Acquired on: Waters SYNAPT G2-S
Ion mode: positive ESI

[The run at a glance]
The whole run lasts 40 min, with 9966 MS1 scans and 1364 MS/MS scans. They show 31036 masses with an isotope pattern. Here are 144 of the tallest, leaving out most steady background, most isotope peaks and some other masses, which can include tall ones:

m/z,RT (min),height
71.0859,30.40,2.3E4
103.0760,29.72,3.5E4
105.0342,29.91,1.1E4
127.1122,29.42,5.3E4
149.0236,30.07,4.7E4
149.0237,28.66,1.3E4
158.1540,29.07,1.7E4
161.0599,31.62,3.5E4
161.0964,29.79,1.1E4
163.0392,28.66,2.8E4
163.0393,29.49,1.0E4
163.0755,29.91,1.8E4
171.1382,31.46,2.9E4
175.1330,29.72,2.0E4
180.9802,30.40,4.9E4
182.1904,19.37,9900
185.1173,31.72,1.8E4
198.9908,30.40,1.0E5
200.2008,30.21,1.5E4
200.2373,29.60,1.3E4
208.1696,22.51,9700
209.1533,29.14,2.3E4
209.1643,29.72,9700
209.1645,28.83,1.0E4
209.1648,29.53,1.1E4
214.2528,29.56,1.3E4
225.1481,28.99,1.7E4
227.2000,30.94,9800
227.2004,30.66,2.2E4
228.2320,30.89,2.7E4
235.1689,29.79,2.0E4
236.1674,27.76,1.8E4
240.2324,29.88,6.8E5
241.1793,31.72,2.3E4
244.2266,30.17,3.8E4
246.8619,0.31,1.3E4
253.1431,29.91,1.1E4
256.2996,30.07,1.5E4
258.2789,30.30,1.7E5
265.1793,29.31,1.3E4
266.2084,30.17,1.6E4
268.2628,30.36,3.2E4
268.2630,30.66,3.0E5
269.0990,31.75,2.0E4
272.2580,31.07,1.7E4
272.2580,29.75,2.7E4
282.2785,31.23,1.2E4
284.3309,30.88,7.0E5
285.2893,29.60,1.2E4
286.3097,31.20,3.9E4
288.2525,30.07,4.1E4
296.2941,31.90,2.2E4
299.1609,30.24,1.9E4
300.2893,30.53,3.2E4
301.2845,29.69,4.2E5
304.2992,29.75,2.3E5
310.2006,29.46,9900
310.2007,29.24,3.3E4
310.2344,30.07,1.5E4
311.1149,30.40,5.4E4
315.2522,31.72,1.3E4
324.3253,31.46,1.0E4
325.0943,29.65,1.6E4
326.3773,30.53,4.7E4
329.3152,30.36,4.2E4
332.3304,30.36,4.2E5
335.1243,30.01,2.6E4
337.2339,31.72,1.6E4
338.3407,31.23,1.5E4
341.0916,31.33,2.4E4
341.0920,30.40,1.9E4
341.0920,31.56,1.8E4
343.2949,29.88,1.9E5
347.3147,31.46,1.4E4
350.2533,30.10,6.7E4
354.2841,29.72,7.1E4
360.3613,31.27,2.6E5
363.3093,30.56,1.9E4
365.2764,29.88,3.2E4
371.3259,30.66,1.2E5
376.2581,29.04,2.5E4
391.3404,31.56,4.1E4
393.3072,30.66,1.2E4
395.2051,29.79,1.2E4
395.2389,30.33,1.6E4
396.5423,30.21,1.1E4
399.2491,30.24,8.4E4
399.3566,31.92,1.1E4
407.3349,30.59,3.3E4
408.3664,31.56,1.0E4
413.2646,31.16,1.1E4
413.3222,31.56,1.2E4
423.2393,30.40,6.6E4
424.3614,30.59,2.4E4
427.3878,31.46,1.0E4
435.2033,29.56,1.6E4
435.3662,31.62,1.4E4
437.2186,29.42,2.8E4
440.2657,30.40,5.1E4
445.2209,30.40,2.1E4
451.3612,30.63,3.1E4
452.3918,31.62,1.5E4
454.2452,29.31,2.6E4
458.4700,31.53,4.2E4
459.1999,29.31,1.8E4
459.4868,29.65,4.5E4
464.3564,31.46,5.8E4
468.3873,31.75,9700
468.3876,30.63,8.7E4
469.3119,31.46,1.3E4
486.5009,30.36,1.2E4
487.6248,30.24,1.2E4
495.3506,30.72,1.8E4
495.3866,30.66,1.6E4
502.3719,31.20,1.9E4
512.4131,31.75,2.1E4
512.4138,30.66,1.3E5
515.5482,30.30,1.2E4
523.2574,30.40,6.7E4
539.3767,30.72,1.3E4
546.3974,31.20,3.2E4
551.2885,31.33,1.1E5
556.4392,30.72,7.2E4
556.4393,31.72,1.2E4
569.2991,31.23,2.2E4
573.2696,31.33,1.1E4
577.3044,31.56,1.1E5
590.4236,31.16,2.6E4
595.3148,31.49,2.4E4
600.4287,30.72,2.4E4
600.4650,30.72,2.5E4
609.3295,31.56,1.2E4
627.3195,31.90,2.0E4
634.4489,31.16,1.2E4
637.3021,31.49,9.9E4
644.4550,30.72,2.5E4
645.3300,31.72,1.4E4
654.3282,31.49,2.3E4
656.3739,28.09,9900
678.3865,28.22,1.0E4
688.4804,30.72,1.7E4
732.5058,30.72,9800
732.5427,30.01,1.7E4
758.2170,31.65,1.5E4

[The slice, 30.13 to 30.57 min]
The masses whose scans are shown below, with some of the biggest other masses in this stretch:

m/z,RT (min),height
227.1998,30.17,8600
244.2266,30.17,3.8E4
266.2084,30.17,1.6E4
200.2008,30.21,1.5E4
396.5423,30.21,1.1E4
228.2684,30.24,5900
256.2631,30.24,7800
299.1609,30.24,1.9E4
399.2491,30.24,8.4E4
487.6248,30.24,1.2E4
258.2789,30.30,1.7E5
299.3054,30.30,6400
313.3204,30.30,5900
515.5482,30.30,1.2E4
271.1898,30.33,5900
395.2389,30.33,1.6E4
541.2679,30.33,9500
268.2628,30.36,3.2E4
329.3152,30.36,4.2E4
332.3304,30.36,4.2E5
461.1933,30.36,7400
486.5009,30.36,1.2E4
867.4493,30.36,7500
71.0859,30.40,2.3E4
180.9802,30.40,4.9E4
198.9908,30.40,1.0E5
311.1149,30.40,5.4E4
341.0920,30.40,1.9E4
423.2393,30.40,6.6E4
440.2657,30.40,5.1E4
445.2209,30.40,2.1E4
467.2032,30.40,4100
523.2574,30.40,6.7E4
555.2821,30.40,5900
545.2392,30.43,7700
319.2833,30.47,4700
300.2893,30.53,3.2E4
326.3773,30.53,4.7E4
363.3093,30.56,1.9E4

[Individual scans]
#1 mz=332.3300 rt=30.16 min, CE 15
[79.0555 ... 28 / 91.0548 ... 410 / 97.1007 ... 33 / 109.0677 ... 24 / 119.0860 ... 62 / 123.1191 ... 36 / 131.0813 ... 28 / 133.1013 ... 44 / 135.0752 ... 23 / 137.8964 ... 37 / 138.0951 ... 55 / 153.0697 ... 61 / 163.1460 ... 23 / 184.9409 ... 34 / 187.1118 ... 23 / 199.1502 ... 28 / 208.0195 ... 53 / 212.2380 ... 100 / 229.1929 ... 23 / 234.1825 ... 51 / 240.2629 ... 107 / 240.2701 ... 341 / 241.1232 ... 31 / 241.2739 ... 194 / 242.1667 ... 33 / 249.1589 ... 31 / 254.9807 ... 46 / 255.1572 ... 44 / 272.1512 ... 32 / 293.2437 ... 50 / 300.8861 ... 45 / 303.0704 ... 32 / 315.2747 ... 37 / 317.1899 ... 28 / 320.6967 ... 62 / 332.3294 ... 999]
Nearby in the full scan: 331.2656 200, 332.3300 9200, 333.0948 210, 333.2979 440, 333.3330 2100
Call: [M]+ of C23H42N; a weak lead is Benzyl-dimethyl-tetradecylammonium, CCCCCCCCCCCCCC[N+](C)(C)Cc1ccccc1 or something close to it. Likely class: Benzene and substituted derivatives.

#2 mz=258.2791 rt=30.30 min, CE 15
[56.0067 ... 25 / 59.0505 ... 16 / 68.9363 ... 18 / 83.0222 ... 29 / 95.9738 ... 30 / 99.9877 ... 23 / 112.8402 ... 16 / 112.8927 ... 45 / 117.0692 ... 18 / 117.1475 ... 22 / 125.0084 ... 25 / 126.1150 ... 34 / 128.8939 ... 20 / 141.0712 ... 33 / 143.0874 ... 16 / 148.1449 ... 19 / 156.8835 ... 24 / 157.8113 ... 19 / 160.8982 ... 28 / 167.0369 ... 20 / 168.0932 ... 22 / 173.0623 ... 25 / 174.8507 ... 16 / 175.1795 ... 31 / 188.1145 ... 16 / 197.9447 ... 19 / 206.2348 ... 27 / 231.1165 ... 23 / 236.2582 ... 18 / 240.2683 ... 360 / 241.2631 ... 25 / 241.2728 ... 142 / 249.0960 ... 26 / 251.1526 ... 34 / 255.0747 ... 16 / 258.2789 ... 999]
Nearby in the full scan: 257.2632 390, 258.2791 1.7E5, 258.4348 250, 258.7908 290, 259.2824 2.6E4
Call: Ion formula probably C16H36NO+.

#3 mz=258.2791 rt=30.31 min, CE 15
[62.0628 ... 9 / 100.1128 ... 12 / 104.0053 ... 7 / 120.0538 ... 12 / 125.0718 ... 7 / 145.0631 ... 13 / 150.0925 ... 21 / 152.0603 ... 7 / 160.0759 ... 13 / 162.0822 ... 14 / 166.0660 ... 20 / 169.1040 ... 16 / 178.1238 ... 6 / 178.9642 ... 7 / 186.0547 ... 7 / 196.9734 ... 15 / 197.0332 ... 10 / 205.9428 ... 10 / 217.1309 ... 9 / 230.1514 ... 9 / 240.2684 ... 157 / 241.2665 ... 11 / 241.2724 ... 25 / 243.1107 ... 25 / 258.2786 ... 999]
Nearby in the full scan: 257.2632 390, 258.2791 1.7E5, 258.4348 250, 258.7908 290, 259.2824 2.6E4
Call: Ion formula probably C16H36NO+.

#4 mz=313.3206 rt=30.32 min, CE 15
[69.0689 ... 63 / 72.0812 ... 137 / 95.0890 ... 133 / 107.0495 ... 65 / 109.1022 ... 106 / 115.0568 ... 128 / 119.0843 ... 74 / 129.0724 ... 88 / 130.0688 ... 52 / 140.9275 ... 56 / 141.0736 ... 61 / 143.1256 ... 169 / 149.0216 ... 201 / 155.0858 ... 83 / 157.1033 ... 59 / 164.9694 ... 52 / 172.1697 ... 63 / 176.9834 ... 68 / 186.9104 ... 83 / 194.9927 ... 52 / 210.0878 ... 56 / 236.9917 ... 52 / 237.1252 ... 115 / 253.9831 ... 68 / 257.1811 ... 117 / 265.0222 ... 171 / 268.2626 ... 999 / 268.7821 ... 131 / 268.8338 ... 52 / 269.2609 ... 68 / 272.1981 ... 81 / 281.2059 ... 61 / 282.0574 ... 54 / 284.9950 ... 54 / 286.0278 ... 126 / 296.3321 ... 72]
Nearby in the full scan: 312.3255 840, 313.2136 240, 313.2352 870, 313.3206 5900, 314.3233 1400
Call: Ion formula probably C19H41N2O+. This scan alone may not settle the call. Much of the strong signal is not assigned to this ion.

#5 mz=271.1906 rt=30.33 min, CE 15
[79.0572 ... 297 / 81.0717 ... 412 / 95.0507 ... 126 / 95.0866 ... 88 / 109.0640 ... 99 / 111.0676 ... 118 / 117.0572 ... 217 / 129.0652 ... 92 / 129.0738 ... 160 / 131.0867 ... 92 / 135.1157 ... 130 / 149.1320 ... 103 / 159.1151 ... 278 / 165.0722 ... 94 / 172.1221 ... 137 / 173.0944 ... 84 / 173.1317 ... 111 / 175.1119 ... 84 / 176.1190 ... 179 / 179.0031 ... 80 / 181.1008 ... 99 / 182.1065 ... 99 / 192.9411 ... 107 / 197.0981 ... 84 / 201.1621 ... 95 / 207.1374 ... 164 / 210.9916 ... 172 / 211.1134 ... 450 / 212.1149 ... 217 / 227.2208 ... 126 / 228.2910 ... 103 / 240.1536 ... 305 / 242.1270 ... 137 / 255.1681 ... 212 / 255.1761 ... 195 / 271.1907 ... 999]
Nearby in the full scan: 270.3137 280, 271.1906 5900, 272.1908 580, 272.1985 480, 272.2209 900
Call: Low-mass fragments fit 95.0866 C7H11+.

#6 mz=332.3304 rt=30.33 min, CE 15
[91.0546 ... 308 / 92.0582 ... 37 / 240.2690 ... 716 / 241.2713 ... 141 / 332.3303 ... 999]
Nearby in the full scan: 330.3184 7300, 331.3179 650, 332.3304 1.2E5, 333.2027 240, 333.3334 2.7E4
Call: [M]+ of C23H42N: Benzyl-dimethyl-tetradecylammonium, CCCCCCCCCCCCCC[N+](C)(C)Cc1ccccc1, or an isomer much like it. Likely class: Benzene and substituted derivatives.

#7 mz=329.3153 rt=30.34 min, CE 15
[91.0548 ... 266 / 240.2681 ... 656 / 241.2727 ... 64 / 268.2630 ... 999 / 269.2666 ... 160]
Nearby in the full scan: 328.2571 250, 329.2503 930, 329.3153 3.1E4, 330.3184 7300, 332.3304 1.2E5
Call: Ion formula probably C19H41N2O2+.
Possible structures for C19H40N2O2 [M+H]+ (probability):
- N,N-dimethyl-3-(tetradecanoylamino)propan-1-amine oxide, CCCCCCCCCCCCCC(=O)NCCC[N+](C)(C)[O-] (0.48)
- not listed (0.52)

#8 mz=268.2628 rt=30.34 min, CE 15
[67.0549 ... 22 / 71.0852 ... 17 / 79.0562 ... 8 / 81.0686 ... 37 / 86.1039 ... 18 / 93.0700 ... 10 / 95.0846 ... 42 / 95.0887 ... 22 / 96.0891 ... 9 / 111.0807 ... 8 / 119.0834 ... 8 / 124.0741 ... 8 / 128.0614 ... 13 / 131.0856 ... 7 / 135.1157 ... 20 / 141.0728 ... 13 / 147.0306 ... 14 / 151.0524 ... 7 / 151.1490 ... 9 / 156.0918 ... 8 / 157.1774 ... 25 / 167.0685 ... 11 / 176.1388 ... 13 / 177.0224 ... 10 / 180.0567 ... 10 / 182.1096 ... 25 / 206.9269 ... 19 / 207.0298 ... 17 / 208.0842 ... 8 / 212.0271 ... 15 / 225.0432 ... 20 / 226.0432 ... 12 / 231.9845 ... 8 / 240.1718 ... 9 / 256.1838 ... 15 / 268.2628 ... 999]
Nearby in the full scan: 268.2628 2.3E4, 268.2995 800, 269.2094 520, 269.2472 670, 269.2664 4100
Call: Elutes with scan 7, whose fragments include this mass, so it may be a piece formed before the scan. Without that clue: Low-mass fragments fit 151.1490 C11H19+, 71.0852 C5H11+, 67.0549 C5H7+.

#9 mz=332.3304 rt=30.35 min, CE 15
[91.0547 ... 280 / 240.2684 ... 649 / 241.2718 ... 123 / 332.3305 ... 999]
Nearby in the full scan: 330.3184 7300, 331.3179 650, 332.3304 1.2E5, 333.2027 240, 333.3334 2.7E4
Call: [M]+ of C23H42N: Benzyl-dimethyl-tetradecylammonium, CCCCCCCCCCCCCC[N+](C)(C)Cc1ccccc1, or an isomer much like it. Likely class: Benzene and substituted derivatives.

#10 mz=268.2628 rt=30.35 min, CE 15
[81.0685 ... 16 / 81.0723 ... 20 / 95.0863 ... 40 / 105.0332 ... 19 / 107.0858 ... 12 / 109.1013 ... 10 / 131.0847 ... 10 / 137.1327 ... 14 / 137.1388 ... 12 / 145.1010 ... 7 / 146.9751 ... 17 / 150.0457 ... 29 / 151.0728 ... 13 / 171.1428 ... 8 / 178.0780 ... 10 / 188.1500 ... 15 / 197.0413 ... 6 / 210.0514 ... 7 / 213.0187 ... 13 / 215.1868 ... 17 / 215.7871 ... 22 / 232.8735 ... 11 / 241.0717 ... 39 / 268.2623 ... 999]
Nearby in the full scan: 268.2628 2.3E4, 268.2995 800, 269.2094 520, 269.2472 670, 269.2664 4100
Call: Appears at about the same time as scan 7, which has this ion among its fragments, so it may be a piece formed before the scan. Without that clue: Ion formula probably C17H34NO+. Possibly formed in the source.

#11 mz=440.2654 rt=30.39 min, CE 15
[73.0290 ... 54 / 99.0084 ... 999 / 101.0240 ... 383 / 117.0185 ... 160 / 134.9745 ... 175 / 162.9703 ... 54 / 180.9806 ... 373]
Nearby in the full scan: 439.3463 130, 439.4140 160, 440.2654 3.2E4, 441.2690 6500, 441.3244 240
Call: [M+NH4]+ of C20H38O7S; a weak lead is Docusate, CCCCC(CC)COC(=O)CC(C(=O)OCC(CC)CCCC)S(=O)(=O)O or something close to it. This ion alone may not settle the call.

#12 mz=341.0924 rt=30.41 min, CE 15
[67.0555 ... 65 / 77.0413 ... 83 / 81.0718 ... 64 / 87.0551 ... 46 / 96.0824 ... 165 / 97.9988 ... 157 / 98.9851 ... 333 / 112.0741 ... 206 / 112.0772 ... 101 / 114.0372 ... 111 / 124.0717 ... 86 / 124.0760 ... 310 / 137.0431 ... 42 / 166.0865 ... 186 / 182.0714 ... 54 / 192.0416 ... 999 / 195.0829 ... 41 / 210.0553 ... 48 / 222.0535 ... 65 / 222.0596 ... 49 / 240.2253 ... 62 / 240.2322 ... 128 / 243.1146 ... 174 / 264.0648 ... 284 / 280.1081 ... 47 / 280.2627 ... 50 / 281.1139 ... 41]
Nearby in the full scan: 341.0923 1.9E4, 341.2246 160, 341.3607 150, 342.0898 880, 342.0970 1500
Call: Losses from the precursor: H3PO4 to 243.1146. Low-mass fragments fit 67.0555 C5H7+.

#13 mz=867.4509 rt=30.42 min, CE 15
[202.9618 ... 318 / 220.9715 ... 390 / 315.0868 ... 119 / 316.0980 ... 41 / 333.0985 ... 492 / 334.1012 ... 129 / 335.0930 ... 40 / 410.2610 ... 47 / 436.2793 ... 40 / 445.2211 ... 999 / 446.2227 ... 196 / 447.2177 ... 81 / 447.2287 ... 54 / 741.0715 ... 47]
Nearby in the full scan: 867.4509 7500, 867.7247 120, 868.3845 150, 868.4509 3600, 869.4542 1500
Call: Elutes with scan 11, and together they fit one molecule, C20H38O7S, as [M+NH4]+ there and [2M+Na]+ here. So this ion is probably C40H76NaO14S2+.

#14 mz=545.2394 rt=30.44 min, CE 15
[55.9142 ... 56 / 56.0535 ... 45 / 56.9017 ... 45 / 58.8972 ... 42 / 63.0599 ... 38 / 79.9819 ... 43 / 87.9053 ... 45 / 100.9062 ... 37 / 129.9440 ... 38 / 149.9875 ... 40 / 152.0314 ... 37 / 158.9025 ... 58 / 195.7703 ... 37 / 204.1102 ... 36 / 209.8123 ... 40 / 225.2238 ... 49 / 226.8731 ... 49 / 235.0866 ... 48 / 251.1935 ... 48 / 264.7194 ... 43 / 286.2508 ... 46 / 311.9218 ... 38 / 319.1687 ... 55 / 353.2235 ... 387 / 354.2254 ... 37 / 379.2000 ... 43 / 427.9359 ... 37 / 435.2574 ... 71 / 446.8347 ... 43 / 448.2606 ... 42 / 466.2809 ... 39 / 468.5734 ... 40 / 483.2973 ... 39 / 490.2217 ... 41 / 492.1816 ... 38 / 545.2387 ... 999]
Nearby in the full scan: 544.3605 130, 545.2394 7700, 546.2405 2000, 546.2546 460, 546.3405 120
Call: Ranked ion formulas (unconfirmed): C33H34N2NaO4+ 0.27.

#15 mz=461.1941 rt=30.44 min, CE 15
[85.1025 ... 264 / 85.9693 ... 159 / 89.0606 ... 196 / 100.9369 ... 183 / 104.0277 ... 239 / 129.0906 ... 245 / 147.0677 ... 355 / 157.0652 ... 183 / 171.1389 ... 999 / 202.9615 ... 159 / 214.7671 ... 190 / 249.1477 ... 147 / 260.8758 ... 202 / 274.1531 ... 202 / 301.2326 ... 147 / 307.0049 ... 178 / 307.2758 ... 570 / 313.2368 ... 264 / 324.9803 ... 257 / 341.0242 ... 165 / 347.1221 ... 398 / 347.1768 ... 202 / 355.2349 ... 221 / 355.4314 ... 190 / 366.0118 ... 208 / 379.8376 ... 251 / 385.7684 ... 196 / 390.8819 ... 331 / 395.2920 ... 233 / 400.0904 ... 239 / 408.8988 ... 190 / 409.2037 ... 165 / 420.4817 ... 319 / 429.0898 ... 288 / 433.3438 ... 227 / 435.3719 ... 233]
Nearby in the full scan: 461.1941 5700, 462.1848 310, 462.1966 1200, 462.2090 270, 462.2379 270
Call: Appears at about the same time as scan 11, and together they fit one molecule, C20H38O7S, as [M+NH4]+ there and [M+K]+ here. So this ion is probably C20H38KO7S+.

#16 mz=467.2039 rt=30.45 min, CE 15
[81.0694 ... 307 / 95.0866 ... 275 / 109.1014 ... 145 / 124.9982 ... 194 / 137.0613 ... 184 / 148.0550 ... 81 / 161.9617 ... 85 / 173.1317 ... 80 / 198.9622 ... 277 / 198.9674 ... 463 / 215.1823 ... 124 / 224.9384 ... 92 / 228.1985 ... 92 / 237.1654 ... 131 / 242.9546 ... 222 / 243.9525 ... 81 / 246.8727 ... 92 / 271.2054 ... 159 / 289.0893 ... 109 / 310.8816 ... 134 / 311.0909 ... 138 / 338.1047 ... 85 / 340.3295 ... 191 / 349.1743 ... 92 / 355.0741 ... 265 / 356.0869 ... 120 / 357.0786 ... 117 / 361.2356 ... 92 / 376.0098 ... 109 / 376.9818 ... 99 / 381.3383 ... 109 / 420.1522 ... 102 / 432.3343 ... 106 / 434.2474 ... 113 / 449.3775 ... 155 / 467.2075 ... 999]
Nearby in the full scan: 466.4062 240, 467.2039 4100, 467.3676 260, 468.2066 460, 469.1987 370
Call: Elutes with scan 11, and the two masses fit one molecule, C20H38O7S, as [M+NH4]+ there and [M+2Na-H]+ here. From this scan alone: Low-mass fragments fit 109.1014 C8H13+, 95.0866 C7H11+.

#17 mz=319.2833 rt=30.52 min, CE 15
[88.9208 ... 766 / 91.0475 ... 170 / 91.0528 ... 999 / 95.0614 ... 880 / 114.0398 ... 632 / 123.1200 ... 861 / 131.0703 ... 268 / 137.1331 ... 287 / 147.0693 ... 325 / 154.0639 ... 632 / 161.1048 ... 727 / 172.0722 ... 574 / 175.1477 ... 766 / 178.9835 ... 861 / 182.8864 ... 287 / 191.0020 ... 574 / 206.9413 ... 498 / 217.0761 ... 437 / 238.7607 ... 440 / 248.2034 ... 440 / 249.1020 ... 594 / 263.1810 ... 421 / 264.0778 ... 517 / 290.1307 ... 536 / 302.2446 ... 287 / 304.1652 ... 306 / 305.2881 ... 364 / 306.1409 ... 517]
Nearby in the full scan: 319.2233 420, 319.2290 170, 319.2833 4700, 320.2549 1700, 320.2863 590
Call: Low-mass fragments fit 95.0614 C5H7N2+.

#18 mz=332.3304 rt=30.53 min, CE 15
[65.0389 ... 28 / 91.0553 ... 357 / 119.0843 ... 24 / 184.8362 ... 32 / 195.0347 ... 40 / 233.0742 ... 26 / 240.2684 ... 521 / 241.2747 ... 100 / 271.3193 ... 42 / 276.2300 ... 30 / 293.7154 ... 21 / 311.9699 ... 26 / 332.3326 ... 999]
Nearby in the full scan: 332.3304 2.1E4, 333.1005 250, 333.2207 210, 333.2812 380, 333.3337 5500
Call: [M]+ of C23H42N: Benzyl-dimethyl-tetradecylammonium, CCCCCCCCCCCCCC[N+](C)(C)Cc1ccccc1, or an isomer much like it. Likely class: Benzene and substituted derivatives.

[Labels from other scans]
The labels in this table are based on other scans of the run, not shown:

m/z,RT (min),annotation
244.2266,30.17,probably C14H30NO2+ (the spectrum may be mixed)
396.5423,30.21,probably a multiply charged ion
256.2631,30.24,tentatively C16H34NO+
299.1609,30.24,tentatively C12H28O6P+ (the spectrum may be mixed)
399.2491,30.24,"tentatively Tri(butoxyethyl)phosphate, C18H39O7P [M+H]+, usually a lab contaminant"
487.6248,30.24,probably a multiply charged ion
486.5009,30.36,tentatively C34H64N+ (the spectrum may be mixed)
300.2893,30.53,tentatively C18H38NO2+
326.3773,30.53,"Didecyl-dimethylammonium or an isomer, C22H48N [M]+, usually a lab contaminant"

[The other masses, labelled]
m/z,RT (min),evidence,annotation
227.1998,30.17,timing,probably [M+H-NH3]+ of the molecule that gives 244.2266 (C14H29NO2)
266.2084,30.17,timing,probably [M+Na]+ of the molecule that gives 244.2266 (C14H29NO2)
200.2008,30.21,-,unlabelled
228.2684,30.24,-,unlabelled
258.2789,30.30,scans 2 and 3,tentatively C16H36NO+
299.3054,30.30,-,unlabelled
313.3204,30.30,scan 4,tentatively C19H41N2O+ (the spectrum may be mixed)
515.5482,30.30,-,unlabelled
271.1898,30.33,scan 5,unlabelled
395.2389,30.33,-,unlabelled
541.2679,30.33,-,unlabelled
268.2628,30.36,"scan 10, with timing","C17H34NO+, probably an in-source fragment of the molecule that gives 329.3152 (tentatively C19H41N2O2+)"
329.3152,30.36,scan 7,tentatively C19H41N2O2+
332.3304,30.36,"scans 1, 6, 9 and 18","Benzyl-dimethyl-tetradecylammonium or an isomer, C23H42N [M]+, usually a lab contaminant"
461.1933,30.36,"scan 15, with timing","probably [M+K]+ of the molecule that gives 440.2657 (tentatively Docusate or an isomer), usually a lab contaminant"
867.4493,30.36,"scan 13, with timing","probably [2M+Na]+ of the molecule that gives 440.2657 (tentatively Docusate or an isomer), usually a lab contaminant"
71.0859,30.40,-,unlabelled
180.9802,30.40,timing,"probably an in-source fragment of the molecule that gives 440.2657 (tentatively Docusate or an isomer), usually a lab contaminant"
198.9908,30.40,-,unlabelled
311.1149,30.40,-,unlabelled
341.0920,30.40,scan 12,unlabelled
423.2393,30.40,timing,"probably [M+H]+ of the molecule that gives 440.2657 (tentatively Docusate or an isomer), usually a lab contaminant"
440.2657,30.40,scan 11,"tentatively Docusate or an isomer, C20H38O7S [M+NH4]+, usually a lab contaminant"
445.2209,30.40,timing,"probably [M+Na]+ of the molecule that gives 440.2657 (tentatively Docusate or an isomer), usually a lab contaminant"
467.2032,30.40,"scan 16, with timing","probably [M+2Na-H]+ of the molecule that gives 440.2657 (tentatively Docusate or an isomer), usually a lab contaminant"
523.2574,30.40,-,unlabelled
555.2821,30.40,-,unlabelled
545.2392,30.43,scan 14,unlabelled
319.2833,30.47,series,"likely a PEG-type polymer or detergent, one of a series 44.026 Da apart in neutral mass"
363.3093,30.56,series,"likely a PEG-type polymer or detergent, one of a series 44.026 Da apart in neutral mass"

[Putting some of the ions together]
- At 30.17 min, 3 masses probably come from one molecule, C14H29NO2: 244.2266 [M+H]+, 266.2084 [M+Na]+ and 227.1998 [M+H-NH3]+.
- At 30.40 min, 7 masses probably come from one molecule, tentatively Docusate or an isomer (C20H38O7S), usually a lab contaminant: 440.2657 [M+NH4]+, 423.2393 [M+H]+, 445.2209 [M+Na]+, 461.1933 [M+K]+, 467.2032 [M+2Na-H]+, 867.4493 [2M+Na]+ and 180.9802 fragment.